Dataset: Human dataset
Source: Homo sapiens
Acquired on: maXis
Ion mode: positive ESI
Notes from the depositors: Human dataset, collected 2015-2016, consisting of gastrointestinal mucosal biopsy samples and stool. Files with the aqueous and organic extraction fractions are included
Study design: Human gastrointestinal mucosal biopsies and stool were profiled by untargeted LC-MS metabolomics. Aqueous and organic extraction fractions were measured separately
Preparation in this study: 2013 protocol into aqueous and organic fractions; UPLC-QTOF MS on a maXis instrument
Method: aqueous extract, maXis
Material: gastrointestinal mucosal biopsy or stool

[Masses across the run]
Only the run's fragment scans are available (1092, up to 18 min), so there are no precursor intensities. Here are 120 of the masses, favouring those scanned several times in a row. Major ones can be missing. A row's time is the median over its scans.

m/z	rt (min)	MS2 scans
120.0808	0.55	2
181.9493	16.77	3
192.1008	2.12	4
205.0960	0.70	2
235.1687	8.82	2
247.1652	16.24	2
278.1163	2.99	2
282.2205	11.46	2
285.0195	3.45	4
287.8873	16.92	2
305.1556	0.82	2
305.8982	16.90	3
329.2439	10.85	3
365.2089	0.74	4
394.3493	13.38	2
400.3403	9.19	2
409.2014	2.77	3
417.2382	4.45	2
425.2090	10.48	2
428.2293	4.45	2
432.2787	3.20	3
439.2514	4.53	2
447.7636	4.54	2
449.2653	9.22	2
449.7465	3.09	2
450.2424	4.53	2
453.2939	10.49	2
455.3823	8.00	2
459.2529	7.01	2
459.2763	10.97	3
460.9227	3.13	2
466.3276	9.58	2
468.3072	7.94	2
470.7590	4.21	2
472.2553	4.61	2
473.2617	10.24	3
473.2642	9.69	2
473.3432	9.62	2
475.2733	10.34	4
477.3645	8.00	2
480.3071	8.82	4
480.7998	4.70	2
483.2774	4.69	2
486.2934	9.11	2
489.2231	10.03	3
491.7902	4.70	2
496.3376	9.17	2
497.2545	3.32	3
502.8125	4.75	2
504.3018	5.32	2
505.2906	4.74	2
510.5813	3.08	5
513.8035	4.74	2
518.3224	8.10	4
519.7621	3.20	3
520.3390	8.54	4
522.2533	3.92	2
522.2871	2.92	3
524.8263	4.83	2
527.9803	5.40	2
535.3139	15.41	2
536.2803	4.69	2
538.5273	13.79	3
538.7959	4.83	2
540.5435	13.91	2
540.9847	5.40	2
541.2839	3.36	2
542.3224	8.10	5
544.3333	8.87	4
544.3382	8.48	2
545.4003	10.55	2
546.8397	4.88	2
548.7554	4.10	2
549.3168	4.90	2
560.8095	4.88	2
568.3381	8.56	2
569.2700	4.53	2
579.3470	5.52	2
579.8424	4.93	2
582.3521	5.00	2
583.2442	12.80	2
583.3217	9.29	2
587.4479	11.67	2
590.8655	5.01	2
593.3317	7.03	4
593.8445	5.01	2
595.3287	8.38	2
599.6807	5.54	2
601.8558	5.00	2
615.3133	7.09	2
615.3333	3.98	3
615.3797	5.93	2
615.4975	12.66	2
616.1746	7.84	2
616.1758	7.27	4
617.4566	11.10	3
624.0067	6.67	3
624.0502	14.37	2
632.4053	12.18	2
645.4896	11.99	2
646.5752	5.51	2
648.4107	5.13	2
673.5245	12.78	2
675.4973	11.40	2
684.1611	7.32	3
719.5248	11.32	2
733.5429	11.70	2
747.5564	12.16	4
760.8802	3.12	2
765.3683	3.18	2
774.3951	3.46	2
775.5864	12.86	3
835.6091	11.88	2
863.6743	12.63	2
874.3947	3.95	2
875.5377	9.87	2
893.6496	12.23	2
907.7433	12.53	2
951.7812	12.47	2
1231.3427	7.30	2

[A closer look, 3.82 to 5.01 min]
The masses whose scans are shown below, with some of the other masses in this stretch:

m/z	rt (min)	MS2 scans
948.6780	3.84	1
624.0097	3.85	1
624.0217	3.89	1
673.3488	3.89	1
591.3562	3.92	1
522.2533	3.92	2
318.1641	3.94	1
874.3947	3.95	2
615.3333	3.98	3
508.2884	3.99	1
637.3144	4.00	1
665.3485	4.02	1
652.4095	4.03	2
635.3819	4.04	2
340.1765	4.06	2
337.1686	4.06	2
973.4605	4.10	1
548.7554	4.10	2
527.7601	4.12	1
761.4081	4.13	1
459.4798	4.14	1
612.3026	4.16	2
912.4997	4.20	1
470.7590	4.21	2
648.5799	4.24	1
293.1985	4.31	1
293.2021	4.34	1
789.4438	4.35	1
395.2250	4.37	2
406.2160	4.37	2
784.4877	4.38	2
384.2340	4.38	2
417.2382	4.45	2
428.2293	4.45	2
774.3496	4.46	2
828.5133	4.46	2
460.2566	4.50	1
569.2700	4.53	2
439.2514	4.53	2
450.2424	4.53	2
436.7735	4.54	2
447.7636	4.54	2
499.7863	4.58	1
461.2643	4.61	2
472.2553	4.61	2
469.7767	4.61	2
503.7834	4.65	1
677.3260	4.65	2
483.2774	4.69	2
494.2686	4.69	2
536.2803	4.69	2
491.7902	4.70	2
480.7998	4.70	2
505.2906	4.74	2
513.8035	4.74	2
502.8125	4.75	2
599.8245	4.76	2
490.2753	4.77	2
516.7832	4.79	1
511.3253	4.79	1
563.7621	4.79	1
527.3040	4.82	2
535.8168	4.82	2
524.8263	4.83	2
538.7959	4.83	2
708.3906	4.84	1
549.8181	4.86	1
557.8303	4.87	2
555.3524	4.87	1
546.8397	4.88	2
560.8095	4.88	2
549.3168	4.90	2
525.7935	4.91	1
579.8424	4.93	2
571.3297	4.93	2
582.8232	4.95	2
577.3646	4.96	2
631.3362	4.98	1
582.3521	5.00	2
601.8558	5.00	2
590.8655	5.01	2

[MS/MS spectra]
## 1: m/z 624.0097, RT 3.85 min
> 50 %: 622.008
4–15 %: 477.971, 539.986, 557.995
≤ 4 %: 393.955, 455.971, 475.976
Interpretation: Likely inorganic or metal-containing ion. (p = 0.80)

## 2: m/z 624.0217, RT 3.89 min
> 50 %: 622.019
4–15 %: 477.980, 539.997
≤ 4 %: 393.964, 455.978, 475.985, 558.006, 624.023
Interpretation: Likely inorganic or metal-containing ion. This scan alone may not settle the call. (p = 0.78)

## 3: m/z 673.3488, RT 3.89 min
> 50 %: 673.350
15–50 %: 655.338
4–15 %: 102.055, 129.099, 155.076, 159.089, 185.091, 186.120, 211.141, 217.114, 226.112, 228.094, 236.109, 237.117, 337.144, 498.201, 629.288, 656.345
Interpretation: Neutral losses: H2O to 655.338. By mass alone: 102.055 C4H8NO2+. No formula scored well. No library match.

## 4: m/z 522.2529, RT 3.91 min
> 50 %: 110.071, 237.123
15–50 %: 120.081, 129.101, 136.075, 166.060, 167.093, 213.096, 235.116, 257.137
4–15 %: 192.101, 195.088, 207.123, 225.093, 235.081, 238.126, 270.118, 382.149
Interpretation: By mass alone: 120.081 C8H10N+. No formula scored well. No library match.

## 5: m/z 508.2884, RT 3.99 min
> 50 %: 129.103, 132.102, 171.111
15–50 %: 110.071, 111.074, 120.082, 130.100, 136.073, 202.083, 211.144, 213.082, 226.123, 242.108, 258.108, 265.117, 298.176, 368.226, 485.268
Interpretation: By mass alone: 132.102 C6H14NO2+, 129.103 C6H13N2O+. No formula scored well. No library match.

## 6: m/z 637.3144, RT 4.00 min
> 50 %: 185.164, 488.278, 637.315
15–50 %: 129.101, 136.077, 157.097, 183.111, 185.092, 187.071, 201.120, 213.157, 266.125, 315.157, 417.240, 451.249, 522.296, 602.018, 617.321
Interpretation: C27H46N6NaO10+; most likely C27H46N6O10 as [M+Na]+. No structure assigned. Another ion of the same compound would help confirm this. (p = 0.80)

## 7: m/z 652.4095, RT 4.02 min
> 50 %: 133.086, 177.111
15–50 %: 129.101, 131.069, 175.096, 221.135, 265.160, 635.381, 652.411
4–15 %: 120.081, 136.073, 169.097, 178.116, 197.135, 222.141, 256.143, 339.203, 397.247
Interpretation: Neutral losses: NH3 to 635.381. Fragments: 635.381 C28H59O15+, 177.111 C8H17O4+, 175.096 C8H15O4+, 133.086 C6H13O3+, 131.069 C6H11O3+. [M+NH4]+ of C28H58O15; best candidate, uncertain: HO-PEG14-OH, OCCOCCOCCOCCOCCOCCOCCOCCOCCOCCOCCOCCOCCOCCO. (p = 0.55). Class: Organooxygen compounds.
Ranked candidates for C28H58O15 [M+NH4]+:
- HO-PEG14-OH, OCCOCCOCCOCCOCCOCCOCCOCCOCCOCCOCCOCCOCCOCCO 55%
- other 45%

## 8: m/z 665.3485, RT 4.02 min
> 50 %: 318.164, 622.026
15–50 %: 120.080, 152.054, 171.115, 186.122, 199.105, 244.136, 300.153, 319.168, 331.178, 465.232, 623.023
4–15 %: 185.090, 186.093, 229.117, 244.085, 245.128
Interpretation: C31H49N6O10+; most likely C31H48N6O10 as [M+H]+. No structure assigned. (p = 0.89) Class: Polypeptides. This scan alone may not settle the call.

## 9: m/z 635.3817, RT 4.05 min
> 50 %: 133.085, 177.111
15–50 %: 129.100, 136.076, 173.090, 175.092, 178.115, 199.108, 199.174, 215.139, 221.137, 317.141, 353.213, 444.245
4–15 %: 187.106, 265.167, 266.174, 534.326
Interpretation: Comes out with scan 7, and together they fit one molecule, C28H58O15, as [M+NH4]+ there and [M+H]+ here. That would make the ion C28H59O15+.

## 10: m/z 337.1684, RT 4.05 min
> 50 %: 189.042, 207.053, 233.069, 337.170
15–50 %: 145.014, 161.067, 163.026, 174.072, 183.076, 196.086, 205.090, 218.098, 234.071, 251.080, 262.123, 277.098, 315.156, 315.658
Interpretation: Reads as calcium adduct ion (CaC17H29O4+). (p = 0.61)

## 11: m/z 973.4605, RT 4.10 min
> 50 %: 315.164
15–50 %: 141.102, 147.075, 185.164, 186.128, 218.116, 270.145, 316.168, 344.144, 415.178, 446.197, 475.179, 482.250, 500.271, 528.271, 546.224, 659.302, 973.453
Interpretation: By mass alone: 147.075 C5H11N2O3+. No formula scored well. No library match.

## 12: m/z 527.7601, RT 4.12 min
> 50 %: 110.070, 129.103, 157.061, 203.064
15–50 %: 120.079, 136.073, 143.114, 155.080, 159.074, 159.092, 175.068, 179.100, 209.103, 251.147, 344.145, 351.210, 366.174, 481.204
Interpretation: No formula scored well. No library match.

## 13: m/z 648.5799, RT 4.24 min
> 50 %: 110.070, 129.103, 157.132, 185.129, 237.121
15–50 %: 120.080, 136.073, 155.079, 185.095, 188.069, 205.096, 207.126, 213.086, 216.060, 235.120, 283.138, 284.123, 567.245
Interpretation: By mass alone: 129.103 C6H13N2O+. No formula scored well. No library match.

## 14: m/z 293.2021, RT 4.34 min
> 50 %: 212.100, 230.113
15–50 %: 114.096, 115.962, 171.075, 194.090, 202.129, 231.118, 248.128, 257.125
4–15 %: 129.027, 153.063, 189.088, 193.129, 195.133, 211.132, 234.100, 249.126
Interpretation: No formula scored well. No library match.

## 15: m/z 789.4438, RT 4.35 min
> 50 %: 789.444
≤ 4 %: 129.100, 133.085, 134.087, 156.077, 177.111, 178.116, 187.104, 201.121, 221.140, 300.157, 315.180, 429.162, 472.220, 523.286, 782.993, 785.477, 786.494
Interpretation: Tentative composition C34H70NaO18+. Another ion of the same compound would help confirm this.

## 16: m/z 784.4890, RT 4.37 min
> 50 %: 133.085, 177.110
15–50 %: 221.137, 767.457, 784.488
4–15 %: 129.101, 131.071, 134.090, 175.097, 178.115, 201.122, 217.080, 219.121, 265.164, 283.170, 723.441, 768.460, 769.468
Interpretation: Neutral losses: NH3 to 767.457. [M+NH4]+ of C34H70O18; probably HO-PEG17-OH, OCCOCCOCCOCCOCCOCCOCCOCCOCCOCCOCCOCCOCCOCCOCCOCCOCCO or a near isomer. (p = 0.71). Class: Organooxygen compounds.
Ranked candidates for C34H70O18 [M+NH4]+:
- HO-PEG17-OH, OCCOCCOCCOCCOCCOCCOCCOCCOCCOCCOCCOCCOCCOCCOCCOCCOCCO 34%
- other 66%

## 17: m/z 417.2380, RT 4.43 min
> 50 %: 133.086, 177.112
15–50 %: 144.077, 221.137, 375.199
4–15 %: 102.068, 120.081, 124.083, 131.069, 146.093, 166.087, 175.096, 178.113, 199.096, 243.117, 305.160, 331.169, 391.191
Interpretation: Tentative composition C23H33N2O5+. This scan alone may not settle the call. (p = 0.83)

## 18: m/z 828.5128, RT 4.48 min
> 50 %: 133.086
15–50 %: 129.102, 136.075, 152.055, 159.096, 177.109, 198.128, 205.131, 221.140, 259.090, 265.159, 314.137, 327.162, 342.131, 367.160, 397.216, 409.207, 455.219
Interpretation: Fragment formulas: 409.207 C18H33O10+, 342.131 C19H20NO5+, 133.086 C6H13O3+. Tentative composition C36H78NO19+. (p = 0.53)

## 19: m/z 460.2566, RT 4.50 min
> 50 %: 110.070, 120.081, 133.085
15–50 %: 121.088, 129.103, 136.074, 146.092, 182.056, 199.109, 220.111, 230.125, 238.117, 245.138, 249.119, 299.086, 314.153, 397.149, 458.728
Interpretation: By mass alone: 129.103 C6H13N2O+, 120.081 C8H10N+. No formula scored well. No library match.

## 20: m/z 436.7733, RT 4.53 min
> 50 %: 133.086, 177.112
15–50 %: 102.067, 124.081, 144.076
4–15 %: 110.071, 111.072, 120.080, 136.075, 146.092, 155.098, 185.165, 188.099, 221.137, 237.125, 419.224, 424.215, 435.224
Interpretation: By mass alone: 120.080 C8H10N+. No formula scored well. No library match.

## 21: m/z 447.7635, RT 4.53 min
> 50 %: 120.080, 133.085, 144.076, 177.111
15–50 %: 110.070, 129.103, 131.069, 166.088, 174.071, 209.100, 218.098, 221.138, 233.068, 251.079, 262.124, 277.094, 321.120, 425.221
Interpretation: By mass alone: 129.103 C6H13N2O+. No formula scored well. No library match.

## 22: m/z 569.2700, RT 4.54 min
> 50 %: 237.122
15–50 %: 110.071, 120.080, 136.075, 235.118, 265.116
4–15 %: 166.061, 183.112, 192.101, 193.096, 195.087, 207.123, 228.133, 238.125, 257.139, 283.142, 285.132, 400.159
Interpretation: By mass alone: 120.080 C8H10N+. No formula scored well. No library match.

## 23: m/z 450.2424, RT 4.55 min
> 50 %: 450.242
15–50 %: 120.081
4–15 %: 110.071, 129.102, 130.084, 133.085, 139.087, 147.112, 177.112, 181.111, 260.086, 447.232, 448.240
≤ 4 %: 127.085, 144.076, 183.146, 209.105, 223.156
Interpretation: By mass alone: 139.087 C7H11N2O+, 120.081 C8H10N+. No formula scored well. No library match.

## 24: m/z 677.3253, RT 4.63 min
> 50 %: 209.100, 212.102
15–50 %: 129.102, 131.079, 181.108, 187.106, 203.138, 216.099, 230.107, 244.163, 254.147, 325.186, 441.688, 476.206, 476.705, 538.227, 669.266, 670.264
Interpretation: Tentative composition C35H45N6O8+. Another ion of the same compound would help confirm this. (p = 0.60)

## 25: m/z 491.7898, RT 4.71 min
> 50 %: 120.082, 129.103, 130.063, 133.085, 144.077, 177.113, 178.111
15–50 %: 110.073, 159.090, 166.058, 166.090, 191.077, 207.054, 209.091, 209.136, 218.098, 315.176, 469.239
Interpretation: By mass alone: 129.103 C6H13N2O+. No formula scored well. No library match.

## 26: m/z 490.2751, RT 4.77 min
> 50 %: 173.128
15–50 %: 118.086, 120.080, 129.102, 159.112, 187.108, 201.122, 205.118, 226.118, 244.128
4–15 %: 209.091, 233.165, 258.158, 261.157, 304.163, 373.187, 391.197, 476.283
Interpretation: By mass alone: 118.086 C5H12NO2+. No formula scored well. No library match.

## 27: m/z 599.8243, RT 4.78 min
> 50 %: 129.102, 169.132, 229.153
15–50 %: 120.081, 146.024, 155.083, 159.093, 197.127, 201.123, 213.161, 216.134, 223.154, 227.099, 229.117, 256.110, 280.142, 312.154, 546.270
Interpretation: By mass alone: 120.081 C8H10N+. No formula scored well. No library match.

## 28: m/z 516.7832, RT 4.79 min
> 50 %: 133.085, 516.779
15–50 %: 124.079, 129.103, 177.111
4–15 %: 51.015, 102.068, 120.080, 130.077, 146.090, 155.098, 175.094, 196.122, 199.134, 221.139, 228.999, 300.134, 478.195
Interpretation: By mass alone: 146.090 C5H12N3O2+, 129.103 C6H13N2O+. No formula scored well. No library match.

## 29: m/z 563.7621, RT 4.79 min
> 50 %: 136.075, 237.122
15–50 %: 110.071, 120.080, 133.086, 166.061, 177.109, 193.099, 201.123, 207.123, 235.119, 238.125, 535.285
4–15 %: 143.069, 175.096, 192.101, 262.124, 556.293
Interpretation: By mass alone: 120.080 C8H10N+. No formula scored well. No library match.

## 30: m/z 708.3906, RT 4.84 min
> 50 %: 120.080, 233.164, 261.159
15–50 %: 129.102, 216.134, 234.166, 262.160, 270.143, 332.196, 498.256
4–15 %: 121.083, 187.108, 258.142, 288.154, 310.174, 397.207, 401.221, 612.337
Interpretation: By mass alone: 120.080 C8H10N+. No formula scored well. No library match.

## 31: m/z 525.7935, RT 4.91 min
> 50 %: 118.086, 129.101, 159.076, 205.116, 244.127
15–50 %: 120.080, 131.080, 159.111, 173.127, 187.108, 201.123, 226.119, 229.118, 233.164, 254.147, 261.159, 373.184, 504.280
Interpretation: By mass alone: 131.080 C5H11N2O2+, 118.086 C5H12NO2+. No formula scored well. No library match.

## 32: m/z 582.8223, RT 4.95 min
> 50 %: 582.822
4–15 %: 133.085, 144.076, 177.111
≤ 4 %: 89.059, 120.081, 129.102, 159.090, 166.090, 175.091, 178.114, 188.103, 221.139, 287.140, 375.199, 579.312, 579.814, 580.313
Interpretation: By mass alone: 120.081 C8H10N+, 89.059 C4H9O2+. No formula scored well. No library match.

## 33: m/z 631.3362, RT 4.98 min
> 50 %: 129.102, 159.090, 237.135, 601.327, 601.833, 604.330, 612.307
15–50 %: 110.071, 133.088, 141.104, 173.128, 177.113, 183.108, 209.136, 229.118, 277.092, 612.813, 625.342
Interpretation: Neutral losses: CH2O to 601.327. No formula scored well. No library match.

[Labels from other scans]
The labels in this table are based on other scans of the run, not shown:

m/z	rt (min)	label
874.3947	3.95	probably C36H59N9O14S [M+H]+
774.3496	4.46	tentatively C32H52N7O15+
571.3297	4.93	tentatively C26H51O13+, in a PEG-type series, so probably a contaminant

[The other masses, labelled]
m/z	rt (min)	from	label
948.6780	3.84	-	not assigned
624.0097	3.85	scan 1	probably an inorganic or metal-containing ion
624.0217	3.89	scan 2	probably an inorganic or metal-containing ion
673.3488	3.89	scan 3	not assigned
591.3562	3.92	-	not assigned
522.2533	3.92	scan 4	not assigned
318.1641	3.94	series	likely a PEG-type polymer or detergent, one of a series with steps of C2H4O
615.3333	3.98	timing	probably [M+H]+ of the molecule that gives 637.3144 (C27H46N6O10)
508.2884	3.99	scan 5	not assigned
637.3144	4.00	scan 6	probably C27H46N6O10 [M+Na]+
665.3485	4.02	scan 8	probably C31H48N6O10 [M+H]+
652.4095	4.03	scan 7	tentatively HO-PEG14-OH, C28H58O15 [M+NH4]+, usually a lab contaminant
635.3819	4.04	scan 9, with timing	probably [M+H]+ of the molecule that gives 652.4095 (tentatively HO-PEG14-OH), usually a lab contaminant
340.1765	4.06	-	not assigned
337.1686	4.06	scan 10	probably a calcium adduct ion
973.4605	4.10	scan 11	not assigned
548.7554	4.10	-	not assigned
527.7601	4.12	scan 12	not assigned
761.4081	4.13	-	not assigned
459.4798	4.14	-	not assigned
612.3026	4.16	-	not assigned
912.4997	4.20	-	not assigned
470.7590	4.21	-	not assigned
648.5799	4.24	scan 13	not assigned
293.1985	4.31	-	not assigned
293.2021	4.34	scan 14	not assigned
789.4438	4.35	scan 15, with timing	probably [M+Na]+ of the molecule that gives 784.4877 (likely HO-PEG17-OH or an isomer), usually a lab contaminant
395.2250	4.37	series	likely a PEG-type polymer or detergent, one of a series with steps of C2H4O
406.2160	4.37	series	likely a PEG-type polymer or detergent, one of a series with steps of C2H4O
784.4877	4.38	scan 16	likely HO-PEG17-OH or an isomer, C34H70O18 [M+NH4]+, usually a lab contaminant
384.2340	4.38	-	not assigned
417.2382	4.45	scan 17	tentatively C23H33N2O5+
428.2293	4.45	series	likely a PEG-type polymer or detergent, one of a series with steps of C2H4O
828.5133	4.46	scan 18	tentatively C36H78NO19+
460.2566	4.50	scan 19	not assigned
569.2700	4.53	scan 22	not assigned
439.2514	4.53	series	likely a PEG-type polymer or detergent, one of a series with steps of C2H4O
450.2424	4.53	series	likely a PEG-type polymer or detergent, one of a series with steps of C2H4O
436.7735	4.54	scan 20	not assigned
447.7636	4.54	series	likely a PEG-type polymer or detergent, one of a series with steps of C2H4O
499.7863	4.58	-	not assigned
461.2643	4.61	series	likely a PEG-type polymer or detergent, one of a series with steps of C2H4O
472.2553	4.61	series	likely a PEG-type polymer or detergent, one of a series with steps of C2H4O
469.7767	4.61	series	likely a PEG-type polymer or detergent, one of a series with steps of C2H4O
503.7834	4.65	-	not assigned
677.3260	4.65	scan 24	tentatively C35H45N6O8+
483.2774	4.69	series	likely a PEG-type polymer or detergent, one of a series with steps of C2H4O
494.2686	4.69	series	likely a PEG-type polymer or detergent, one of a series with steps of C2H4O
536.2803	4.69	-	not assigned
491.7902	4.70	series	likely a PEG-type polymer or detergent, one of a series with steps of C2H4O
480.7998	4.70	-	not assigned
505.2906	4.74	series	likely a PEG-type polymer or detergent, one of a series with steps of C2H4O
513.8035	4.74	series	likely a PEG-type polymer or detergent, one of a series with steps of C2H4O
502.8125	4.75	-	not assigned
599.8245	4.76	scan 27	not assigned
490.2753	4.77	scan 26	not assigned
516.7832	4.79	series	likely a PEG-type polymer or detergent, one of a series with steps of C2H4O
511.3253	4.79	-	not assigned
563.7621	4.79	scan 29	not assigned
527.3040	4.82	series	likely a PEG-type polymer or detergent, one of a series with steps of C2H4O
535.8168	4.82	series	likely a PEG-type polymer or detergent, one of a series with steps of C2H4O
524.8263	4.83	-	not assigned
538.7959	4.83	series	likely a PEG-type polymer or detergent, one of a series with steps of C2H4O
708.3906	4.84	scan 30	not assigned
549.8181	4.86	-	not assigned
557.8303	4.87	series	likely a PEG-type polymer or detergent, one of a series with steps of C2H4O
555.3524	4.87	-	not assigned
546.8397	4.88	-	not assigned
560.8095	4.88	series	likely a PEG-type polymer or detergent, one of a series with steps of C2H4O
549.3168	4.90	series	likely a PEG-type polymer or detergent, one of a series with steps of C2H4O
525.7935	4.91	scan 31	not assigned
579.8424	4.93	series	likely a PEG-type polymer or detergent, one of a series with steps of C2H4O
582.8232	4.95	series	likely a PEG-type polymer or detergent, one of a series with steps of C2H4O
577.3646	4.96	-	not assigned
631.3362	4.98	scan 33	not assigned
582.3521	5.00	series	likely a PEG-type polymer or detergent, one of a series with steps of C2H4O
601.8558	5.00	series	likely a PEG-type polymer or detergent, one of a series with steps of C2H4O
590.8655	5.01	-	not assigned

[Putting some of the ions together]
- At 4.00 min, 2 masses probably come from one molecule, C27H46N6O10: 637.3144 [M+Na]+ and 615.3333 [M+H]+.
- At 4.03 min, 2 masses probably come from one molecule, tentatively HO-PEG14-OH (C28H58O15), usually a lab contaminant: 652.4095 [M+NH4]+ and 635.3819 [M+H]+.
- At 4.38 min, 2 masses probably come from one molecule, likely HO-PEG17-OH or an isomer (C34H70O18), usually a lab contaminant: 784.4877 [M+NH4]+ and 789.4438 [M+Na]+.